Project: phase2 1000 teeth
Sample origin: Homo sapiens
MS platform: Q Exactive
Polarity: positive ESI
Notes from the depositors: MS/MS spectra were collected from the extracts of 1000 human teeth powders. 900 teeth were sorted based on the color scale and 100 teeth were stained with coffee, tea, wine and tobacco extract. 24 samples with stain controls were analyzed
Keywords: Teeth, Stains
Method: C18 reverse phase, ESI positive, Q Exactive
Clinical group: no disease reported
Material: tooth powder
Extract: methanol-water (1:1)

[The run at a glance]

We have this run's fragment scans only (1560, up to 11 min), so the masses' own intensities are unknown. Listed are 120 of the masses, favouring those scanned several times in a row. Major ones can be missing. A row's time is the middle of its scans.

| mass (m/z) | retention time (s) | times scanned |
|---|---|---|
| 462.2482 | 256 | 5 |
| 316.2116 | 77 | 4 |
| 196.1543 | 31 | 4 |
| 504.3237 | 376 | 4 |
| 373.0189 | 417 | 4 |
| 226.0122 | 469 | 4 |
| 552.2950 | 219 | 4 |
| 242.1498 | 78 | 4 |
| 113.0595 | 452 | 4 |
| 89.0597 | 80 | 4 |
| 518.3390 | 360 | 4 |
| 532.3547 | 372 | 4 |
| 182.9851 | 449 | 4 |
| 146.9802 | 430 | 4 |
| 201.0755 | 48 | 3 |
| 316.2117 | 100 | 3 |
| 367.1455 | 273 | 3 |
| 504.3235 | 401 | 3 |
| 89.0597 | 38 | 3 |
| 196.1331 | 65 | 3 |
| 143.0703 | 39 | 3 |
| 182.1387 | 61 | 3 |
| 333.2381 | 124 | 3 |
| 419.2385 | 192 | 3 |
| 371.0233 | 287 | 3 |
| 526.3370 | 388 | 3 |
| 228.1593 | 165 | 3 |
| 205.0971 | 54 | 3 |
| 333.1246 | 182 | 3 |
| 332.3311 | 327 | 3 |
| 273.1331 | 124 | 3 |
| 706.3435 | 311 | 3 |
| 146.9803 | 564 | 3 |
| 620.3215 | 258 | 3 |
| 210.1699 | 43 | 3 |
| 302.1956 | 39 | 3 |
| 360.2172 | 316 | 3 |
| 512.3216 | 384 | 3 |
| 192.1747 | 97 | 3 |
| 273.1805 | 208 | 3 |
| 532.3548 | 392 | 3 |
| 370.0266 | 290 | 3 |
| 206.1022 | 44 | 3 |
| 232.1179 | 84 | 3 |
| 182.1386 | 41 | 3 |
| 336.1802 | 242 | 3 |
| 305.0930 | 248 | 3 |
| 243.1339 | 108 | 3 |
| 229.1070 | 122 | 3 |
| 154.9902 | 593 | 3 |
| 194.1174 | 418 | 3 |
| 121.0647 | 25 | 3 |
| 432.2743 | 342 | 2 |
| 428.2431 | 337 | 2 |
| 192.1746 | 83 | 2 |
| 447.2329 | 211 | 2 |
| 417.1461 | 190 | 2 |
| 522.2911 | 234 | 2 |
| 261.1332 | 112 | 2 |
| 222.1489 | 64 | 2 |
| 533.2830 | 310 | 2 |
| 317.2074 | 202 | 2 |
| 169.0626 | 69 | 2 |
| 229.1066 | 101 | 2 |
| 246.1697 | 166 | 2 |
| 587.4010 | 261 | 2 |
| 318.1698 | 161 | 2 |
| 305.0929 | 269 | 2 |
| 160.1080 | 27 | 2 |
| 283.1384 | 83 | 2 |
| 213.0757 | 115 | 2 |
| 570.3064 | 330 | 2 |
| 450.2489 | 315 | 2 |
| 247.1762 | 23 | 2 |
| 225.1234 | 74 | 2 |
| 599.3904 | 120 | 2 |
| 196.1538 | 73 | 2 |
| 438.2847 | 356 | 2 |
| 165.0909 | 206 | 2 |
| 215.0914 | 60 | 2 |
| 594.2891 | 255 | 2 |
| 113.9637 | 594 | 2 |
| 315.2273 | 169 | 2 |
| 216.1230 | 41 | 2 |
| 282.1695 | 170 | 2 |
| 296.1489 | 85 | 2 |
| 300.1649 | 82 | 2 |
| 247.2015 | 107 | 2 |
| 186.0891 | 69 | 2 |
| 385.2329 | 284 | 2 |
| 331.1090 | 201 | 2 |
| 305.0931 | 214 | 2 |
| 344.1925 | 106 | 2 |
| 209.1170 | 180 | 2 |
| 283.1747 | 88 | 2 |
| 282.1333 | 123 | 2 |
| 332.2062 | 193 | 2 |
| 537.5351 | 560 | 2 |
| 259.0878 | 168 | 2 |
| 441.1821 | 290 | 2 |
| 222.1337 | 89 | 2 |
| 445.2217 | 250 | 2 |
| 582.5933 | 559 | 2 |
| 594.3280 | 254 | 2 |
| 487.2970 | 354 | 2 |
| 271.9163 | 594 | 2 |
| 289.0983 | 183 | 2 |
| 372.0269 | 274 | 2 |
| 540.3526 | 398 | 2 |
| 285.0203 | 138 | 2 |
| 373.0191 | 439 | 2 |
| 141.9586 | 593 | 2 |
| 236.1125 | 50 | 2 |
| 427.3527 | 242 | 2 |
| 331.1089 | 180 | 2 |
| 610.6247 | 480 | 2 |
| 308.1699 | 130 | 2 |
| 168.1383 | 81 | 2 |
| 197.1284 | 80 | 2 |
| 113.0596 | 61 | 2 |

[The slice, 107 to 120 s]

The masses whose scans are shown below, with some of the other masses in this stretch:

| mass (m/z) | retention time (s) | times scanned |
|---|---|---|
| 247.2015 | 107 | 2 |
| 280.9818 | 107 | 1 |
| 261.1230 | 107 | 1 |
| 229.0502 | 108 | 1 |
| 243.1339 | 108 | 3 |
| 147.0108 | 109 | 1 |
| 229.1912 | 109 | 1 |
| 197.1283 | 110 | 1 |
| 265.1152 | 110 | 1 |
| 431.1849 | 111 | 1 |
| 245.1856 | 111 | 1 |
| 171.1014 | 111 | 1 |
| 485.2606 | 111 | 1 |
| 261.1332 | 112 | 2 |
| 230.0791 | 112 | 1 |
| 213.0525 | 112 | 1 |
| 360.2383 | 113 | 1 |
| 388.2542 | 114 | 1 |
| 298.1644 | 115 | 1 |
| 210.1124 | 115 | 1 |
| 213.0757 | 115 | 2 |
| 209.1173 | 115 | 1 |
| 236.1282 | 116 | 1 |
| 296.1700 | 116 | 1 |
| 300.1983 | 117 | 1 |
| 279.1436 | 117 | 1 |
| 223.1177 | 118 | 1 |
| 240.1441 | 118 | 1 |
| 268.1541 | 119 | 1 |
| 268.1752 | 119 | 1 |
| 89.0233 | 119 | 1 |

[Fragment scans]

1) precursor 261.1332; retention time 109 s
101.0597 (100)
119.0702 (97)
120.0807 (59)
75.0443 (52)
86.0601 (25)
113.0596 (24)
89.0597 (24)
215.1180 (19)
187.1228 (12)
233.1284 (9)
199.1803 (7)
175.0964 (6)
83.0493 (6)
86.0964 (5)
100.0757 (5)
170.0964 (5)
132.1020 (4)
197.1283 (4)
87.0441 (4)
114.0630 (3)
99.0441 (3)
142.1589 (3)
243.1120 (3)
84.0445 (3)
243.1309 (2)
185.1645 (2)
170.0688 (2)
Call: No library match. No confident formula. Low-mass fragments fit 120.0807 C8H10N+, 119.0702 C5H11O3+, 113.0596 C6H9O2+, 101.0597 C5H9O2+, 100.0757 C5H10NO+, 89.0597 C4H9O2+, 86.0964 C5H12N+, 86.0601 C4H8NO+, 83.0493 C5H7O+, 75.0443 C3H7O2+.

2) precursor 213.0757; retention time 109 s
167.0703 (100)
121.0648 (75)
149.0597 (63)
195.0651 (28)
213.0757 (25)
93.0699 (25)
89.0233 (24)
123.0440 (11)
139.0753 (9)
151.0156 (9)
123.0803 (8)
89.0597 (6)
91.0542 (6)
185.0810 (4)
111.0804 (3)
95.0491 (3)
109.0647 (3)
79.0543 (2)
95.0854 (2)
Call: Level 3: related to the [M+H]+ ion of Hydroxyphenyllactic acid, O=C(O)C(O)Cc1ccc(O)cc1, with +CH2O (+30.0106 Da). Likely C10H12O5, observed as [M+H]+. The link is tentative.
Peaks:
- m/z 213.0757 precursor
- m/z 195.0651 C10H11O4+
- m/z 167.0703 C9H11O3+
- m/z 149.0597 C9H9O2+
- m/z 139.0753 C8H11O2+
- m/z 123.0803 C8H11O+
- m/z 123.0440 C7H7O2+
- m/z 121.0648 C8H9O+
- m/z 111.0804 C7H11O+
- m/z 109.0647 C7H9O+
- m/z 95.0854 C7H11+
- m/z 95.0491 C6H7O+
- m/z 93.0699 C7H9+
- m/z 91.0542 C7H7+
- m/z 79.0543 C6H7+

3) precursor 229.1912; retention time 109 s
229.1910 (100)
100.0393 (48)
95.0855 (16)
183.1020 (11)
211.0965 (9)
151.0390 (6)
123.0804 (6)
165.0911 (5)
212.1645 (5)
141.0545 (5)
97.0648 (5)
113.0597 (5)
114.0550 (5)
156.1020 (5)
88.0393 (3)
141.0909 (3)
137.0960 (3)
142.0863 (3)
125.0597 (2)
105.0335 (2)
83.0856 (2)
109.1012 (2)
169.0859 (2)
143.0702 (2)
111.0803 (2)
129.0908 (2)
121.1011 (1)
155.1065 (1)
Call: Tentative composition C12H25N2O2+. Confidence 0.79.
Peaks:
- m/z 229.1910 precursor
- m/z 212.1645 C12H22NO2+
- m/z 156.1020 C8H14NO2+
- m/z 142.0863 C7H12NO2+
- m/z 141.0909 C8H13O2+
- m/z 137.0960 C9H13O+
- m/z 125.0597 C7H9O2+
- m/z 123.0804 C8H11O+
- m/z 114.0550 C5H8NO2+
- m/z 113.0597 C6H9O2+
- m/z 109.1012 C8H13+
- m/z 105.0335 C7H5O+
- m/z 100.0393 C4H6NO2+
- m/z 97.0648 C6H9O+
- m/z 95.0855 C7H11+
- m/z 88.0393 C3H6NO2+
- m/z 83.0856 C6H11+

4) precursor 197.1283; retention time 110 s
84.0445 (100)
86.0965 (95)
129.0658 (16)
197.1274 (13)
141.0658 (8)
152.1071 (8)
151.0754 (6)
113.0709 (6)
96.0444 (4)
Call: The ion is C10H17N2O2+. Confidence 0.93.
Peaks:
- m/z 197.1274 precursor
- m/z 152.1071 C9H14NO+
- m/z 151.0754 C9H11O2+
- m/z 141.0658 C6H9N2O2+
- m/z 129.0658 C5H9N2O2+
- m/z 113.0709 C5H9N2O+
- m/z 96.0444 C5H6NO+
- m/z 86.0965 C5H12N+
- m/z 84.0445 C4H6NO+

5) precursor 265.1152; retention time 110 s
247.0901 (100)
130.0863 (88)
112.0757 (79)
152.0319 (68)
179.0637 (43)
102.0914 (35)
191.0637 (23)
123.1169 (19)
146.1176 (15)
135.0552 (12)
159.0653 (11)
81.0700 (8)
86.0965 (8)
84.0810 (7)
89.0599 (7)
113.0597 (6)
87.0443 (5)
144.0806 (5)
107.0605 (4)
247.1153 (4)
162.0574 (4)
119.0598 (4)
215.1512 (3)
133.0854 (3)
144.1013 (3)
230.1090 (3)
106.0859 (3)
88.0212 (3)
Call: Tentative composition C11H18N2NaO4+. This scan alone may not settle the call. Confidence 0.78.
Candidates for C11H18N2O4 [M+Na]+, with the chance of each:
- Pyroglutamylleucine, CC(C)CC(NC(=O)C1CCC(=O)N1)C(=O)O: 10%
- not listed: 90%
Peaks:
- m/z 159.0653 C7H11O4+
- m/z 152.0319 C5H7NNaO3+
- m/z 146.1176 C7H16NO2+
- m/z 144.0806 C10H10N+
- m/z 135.0552 C7H7N2O+
- m/z 130.0863 C6H12NO2+
- m/z 123.1169 C9H15+
- m/z 113.0597 C6H9O2+
- m/z 112.0757 C6H10NO+
- m/z 107.0605 C6H7N2+
- m/z 102.0914 C5H12NO+
- m/z 89.0599 C4H9O2+
- m/z 87.0443 C4H7O2+
- m/z 86.0965 C5H12N+
- m/z 84.0810 C5H10N+
- m/z 81.0700 C6H9+

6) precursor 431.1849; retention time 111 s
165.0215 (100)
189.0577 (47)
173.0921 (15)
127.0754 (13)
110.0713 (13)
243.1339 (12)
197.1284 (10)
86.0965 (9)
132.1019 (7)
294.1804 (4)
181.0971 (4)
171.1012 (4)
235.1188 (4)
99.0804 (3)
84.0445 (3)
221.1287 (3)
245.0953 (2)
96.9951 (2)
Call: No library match. No confident formula. Low-mass fragments fit 173.0921 C7H13N2O3+, 132.1019 C6H14NO2+, 127.0754 C7H11O2+, 110.0713 C5H8N3+, 86.0965 C5H12N+.

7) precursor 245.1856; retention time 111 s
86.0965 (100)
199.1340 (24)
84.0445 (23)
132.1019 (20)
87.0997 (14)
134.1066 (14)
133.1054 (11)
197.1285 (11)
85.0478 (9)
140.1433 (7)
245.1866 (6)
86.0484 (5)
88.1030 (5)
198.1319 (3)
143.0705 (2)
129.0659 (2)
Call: Likely Leucylleucine, CC(C)CC(N)C(=O)NC(CC(C)C)C(=O)O or a close isomer (C12H24N2O3, [M+H]+). Confidence 0.82. Class: Carboxylic acids and derivatives.
Candidates for C12H24N2O3 [M+H]+, with the chance of each:
- Leucylleucine, CC(C)CC(N)C(=O)NC(CC(C)C)C(=O)O: 23%
- H-Leu-Ile-OH, CCC(C)C(NC(=O)C(N)CC(C)C)C(=O)O: 11%
- H-Ile-Leu-OH, CCC(C)C(N)C(=O)NC(CC(C)C)C(=O)O: 6%
- Isoleucylisoleucine, CCC(C)C(N)C(=O)NC(C(=O)O)C(C)CC: 3%
- not listed: 57%
Peaks:
- m/z 245.1866 precursor
- m/z 197.1285 C10H17N2O2+
- m/z 140.1433 C9H18N+
- m/z 132.1019 C6H14NO2+
- m/z 86.0965 C5H12N+
- m/z 84.0445 C4H6NO+

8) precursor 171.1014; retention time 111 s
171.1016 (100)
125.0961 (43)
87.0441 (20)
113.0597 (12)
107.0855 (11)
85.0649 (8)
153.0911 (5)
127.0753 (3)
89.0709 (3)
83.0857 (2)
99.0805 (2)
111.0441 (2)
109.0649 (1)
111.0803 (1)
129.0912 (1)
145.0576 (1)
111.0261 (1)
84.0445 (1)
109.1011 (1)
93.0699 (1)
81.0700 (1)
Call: The ion is C9H15O3+. Confidence 0.99.
Peaks:
- m/z 171.1016 precursor
- m/z 153.0911 C9H13O2+
- m/z 127.0753 C7H11O2+
- m/z 125.0961 C8H13O+
- m/z 113.0597 C6H9O2+
- m/z 107.0855 C8H11+
- m/z 99.0805 C6H11O+
- m/z 87.0441 C4H7O2+
- m/z 85.0649 C5H9O+
- m/z 83.0857 C6H11+

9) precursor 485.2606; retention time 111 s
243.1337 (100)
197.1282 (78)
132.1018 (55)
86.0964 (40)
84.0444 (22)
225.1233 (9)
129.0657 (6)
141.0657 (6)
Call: Tentative composition C22H37N4O8+. Confidence 0.90. Class: Carboxylic acids and derivatives.
Peaks:
- m/z 243.1337 C11H19N2O4+
- m/z 225.1233 C11H17N2O3+
- m/z 197.1282 C10H17N2O2+
- m/z 141.0657 C6H9N2O2+
- m/z 132.1018 C6H14NO2+
- m/z 129.0657 C5H9N2O2+
- m/z 86.0964 C5H12N+
- m/z 84.0444 C4H6NO+

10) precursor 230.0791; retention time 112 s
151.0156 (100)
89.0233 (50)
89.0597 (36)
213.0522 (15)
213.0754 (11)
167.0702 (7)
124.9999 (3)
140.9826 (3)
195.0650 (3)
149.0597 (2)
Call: Tentative composition C8H17KNO4+. This ion alone may not settle the call. Confidence 0.77.
Peaks:
- m/z 213.0522 C8H14KO4+
- m/z 151.0156 C6H8KO2+
- m/z 89.0597 C4H9O2+
- m/z 89.0233 C3H5O3+

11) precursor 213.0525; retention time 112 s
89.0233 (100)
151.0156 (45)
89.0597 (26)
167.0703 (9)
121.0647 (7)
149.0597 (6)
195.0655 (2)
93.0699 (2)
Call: Tentative composition C8H14KO4+. This ion alone may not settle the call. Confidence 0.73.
Peaks:
- m/z 151.0156 C6H8KO2+
- m/z 121.0647 C8H9O+
- m/z 89.0597 C4H9O2+
- m/z 89.0233 C3H5O3+

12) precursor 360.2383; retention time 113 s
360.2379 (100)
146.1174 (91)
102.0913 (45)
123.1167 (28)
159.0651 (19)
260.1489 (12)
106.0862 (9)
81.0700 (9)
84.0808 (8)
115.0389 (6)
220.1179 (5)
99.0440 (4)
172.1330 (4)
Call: Ion C18H34NO6+, likely [M+H]+ of C18H33NO6; structure open. Confidence 0.99.
Candidates for C18H33NO6 [M+H]+, with the chance of each:
- COC(=O)CCC(=O)OC1CC(C)(C)N(OCC(C)(C)O)C(C)(C)C1: 4%
- CC(C)(O)CON1C(C)(C)CC(OC(=O)CCCC(=O)O)CC1(C)C: 3%
- CC1(C)CC(O)CC(C)(C)N1CCOCCOC(=O)CCCC(=O)O (in silico): 3%
- not listed: 90%
Peaks:
- m/z 360.2379 precursor
- m/z 260.1489 C12H22NO5+
- m/z 220.1179 C9H18NO5+
- m/z 172.1330 C9H18NO2+
- m/z 159.0651 C7H11O4+
- m/z 146.1174 C7H16NO2+
- m/z 123.1167 C9H15+
- m/z 115.0389 C5H7O3+
- m/z 106.0862 C4H12NO2+
- m/z 102.0913 C5H12NO+
- m/z 99.0440 C5H7O2+
- m/z 84.0808 C5H10N+
- m/z 81.0700 C6H9+

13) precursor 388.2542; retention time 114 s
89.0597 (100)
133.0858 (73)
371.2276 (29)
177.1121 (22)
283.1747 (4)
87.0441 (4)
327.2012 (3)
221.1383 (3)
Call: C16H34O9, seen as [M+NH4]+; assigned to Octaethylene glycol, OCCOCCOCCOCCOCCOCCOCCOCCO. Confidence 0.91. Class: Organooxygen compounds.
Candidates for C16H34O9 [M+NH4]+, with the chance of each:
- Octaethylene glycol, OCCOCCOCCOCCOCCOCCOCCOCCO: 91%
- not listed: 9%
Peaks:
- m/z 371.2276 C16H35O9+
- m/z 177.1121 C8H17O4+ (*CCOCCOCCOCCO)
- m/z 133.0858 C6H13O3+ (*CCOCCOCCO)
- m/z 89.0597 C4H9O2+ (*CCOCCO)

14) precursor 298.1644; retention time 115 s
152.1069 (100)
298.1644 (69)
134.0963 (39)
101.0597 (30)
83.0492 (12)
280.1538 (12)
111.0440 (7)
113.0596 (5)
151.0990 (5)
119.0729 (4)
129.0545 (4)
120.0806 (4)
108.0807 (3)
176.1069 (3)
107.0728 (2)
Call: Ion C15H24NO5+, likely [M+H]+ of C15H23NO5; structure open. Confidence 0.83.
Peaks:
- m/z 298.1644 precursor
- m/z 280.1538 C15H22NO4+
- m/z 152.1069 C9H14NO+
- m/z 134.0963 C9H12N+
- m/z 129.0545 C6H9O3+
- m/z 113.0596 C6H9O2+
- m/z 111.0440 C6H7O2+
- m/z 101.0597 C5H9O2+
- m/z 83.0492 C5H7O+

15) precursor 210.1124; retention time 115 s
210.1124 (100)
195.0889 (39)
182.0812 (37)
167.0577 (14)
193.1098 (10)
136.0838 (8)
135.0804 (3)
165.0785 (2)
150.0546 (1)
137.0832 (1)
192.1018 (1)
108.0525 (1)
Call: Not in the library, but it fragments like m-Cumenyl methylcarbamate (CNC(=O)Oc1cccc(C(C)C)c1) offset by +15.9949 = +O. Formula C11H15NO3, [M+H]+. Suggests an extra oxygen (hydroxylated or oxidized form). Treat the relationship as a lead only.
Peaks:
- m/z 210.1124 precursor
- m/z 195.0889 C10H13NO3+•
- m/z 182.0812 C9H12NO3+
- m/z 167.0577 C8H9NO3+•
- m/z 150.0546 C8H8NO2+

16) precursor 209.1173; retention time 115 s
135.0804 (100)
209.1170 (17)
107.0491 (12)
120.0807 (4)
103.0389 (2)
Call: The ion is C12H17O3+. Confidence 0.99.
Peaks:
- m/z 209.1170 precursor
- m/z 135.0804 C9H11O+
- m/z 107.0491 C7H7O+

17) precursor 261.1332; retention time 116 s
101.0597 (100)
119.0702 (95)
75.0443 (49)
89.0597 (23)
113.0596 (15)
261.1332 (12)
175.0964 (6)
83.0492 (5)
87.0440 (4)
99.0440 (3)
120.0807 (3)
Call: Tentative composition C12H21O6+. This ion alone may not settle the call. Confidence 0.89.
Peaks:
- m/z 261.1332 precursor
- m/z 175.0964 C8H15O4+
- m/z 119.0702 C5H11O3+
- m/z 113.0596 C6H9O2+
- m/z 101.0597 C5H9O2+
- m/z 89.0597 C4H9O2+
- m/z 87.0440 C4H7O2+
- m/z 83.0492 C5H7O+
- m/z 75.0443 C3H7O2+

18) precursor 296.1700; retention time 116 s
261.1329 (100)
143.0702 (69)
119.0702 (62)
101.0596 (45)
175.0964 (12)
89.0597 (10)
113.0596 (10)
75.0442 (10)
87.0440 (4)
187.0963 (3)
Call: Ion C12H26NO7+, likely [M+NH4]+ of C12H22O7; structure open. Confidence 0.99.
Peaks:
- m/z 261.1329 C12H21O6+
- m/z 175.0964 C8H15O4+
- m/z 143.0702 C7H11O3+
- m/z 119.0702 C5H11O3+
- m/z 113.0596 C6H9O2+
- m/z 101.0596 C5H9O2+
- m/z 89.0597 C4H9O2+
- m/z 87.0440 C4H7O2+
- m/z 75.0442 C3H7O2+

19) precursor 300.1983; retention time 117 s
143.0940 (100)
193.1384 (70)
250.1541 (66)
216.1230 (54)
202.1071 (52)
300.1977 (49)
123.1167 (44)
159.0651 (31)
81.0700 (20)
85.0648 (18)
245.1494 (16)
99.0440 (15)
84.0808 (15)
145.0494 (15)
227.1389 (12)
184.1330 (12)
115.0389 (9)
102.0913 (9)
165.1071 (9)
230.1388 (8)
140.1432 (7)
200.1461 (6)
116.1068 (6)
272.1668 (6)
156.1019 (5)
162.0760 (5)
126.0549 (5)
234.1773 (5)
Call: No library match. No confident formula. Low-mass fragments fit 156.1019 C8H14NO2+, 140.1432 C9H18N+, 123.1167 C9H15+, 116.1068 C6H14NO+, 102.0913 C5H12NO+, 99.0440 C5H7O2+, 85.0648 C5H9O+, 84.0808 C5H10N+, 81.0700 C6H9+.

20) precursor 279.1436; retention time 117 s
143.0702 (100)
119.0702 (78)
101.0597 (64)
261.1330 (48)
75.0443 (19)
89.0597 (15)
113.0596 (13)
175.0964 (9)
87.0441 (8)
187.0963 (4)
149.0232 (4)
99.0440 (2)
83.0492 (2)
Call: Comes out with scan 18, and the two masses fit one molecule, C12H22O7, as [M+NH4]+ there and [M+H]+ here. That would make the ion C12H23O7+.
Peaks:
- m/z 261.1330 C12H21O6+
- m/z 187.0963 C9H15O4+
- m/z 175.0964 C8H15O4+
- m/z 143.0702 C7H11O3+
- m/z 119.0702 C5H11O3+
- m/z 113.0596 C6H9O2+
- m/z 101.0597 C5H9O2+
- m/z 89.0597 C4H9O2+
- m/z 87.0441 C4H7O2+
- m/z 75.0443 C3H7O2+

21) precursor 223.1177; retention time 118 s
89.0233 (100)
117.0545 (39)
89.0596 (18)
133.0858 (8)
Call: Ion C9H19O6+, likely [M+H]+ of C9H18O6; structure open. Confidence 0.92.
Candidates for C9H18O6 [M+H]+, with the chance of each:
- ethyl 2-[2-(2-hydroxyethoxy)ethoxy]ethyl carbonate, CCOC(=O)OCCOCCOCCO: 29%
- 2-[2-(2-ethoxyethoxy)ethoxy]ethyl hydrogen carbonate, CCOCCOCCOCCOC(=O)O: 9%
- not listed: 62%
Peaks:
- m/z 133.0858 C6H13O3+
- m/z 117.0545 C5H9O3+
- m/z 89.0596 C4H9O2+
- m/z 89.0233 C3H5O3+

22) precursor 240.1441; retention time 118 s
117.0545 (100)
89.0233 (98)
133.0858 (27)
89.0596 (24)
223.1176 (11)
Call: Elutes with scan 21, and together they fit one molecule, C9H18O6, as [M+H]+ there and [M+NH4]+ here. The ion is then C9H22NO6+.
Peaks:
- m/z 223.1176 C9H19O6+
- m/z 133.0858 C6H13O3+
- m/z 117.0545 C5H9O3+
- m/z 89.0596 C4H9O2+
- m/z 89.0233 C3H5O3+

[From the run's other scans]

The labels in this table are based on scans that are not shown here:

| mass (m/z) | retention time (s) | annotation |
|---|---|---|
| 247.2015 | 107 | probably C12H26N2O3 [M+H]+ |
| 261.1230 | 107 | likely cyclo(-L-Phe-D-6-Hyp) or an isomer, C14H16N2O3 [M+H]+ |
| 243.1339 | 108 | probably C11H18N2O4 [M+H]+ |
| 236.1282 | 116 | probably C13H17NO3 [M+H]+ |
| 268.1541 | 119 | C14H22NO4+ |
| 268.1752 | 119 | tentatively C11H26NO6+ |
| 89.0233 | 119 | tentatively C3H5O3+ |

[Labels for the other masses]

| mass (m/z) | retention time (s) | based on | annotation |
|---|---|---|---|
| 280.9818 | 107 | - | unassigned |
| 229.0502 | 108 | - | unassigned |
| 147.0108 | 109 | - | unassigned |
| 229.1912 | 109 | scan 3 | tentatively C12H25N2O2+ |
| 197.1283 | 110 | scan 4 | C10H17N2O2+ |
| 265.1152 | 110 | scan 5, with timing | probably [M+Na]+ of the molecule that gives 243.1339 (C11H18N2O4) |
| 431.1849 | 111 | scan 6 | unassigned |
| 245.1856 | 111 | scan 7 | likely Leucylleucine or an isomer, C12H24N2O3 [M+H]+ |
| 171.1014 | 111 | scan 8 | C9H15O3+ |
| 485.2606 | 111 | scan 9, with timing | probably [2M+H]+ of the molecule that gives 243.1339 (C11H18N2O4) |
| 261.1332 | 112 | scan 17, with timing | probably [M+H-H2O]+ of the molecule that gives 279.1436 (C12H22O7) |
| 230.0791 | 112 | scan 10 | tentatively C8H17KNO4+ |
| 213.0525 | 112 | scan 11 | tentatively C8H14KO4+ |
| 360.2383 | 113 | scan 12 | probably C18H33NO6 [M+H]+ |
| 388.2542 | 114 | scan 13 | Octaethylene glycol, C16H34O9 [M+NH4]+, usually a lab contaminant |
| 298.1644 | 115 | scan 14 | probably C15H23NO5 [M+H]+ |
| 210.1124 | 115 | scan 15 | probably C11H15NO3 [M+H]+ |
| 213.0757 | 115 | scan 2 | probably C10H12O5 [M+H]+ |
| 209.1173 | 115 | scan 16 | C12H17O3+ |
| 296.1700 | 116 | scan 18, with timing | probably [M+NH4]+ of the molecule that gives 279.1436 (C12H22O7) |
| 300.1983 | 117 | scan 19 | unassigned |
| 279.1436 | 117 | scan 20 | probably C12H22O7 [M+H]+ |
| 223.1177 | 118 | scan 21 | probably C9H18O6 [M+H]+ |
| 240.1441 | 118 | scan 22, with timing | probably [M+NH4]+ of the molecule that gives 223.1177 (C9H18O6) |

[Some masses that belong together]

- At 108 s, 3 masses probably come from one molecule, C11H18N2O4: 243.1339 [M+H]+, 265.1152 [M+Na]+ and 485.2606 [2M+H]+.
- At 117 s, 3 masses probably come from one molecule, C12H22O7: 279.1436 [M+H]+, 296.1700 [M+NH4]+ and 261.1332 [M+H-H2O]+.
- At 118 s, 2 masses probably come from one molecule, C9H18O6: 223.1177 [M+H]+ and 240.1441 [M+NH4]+.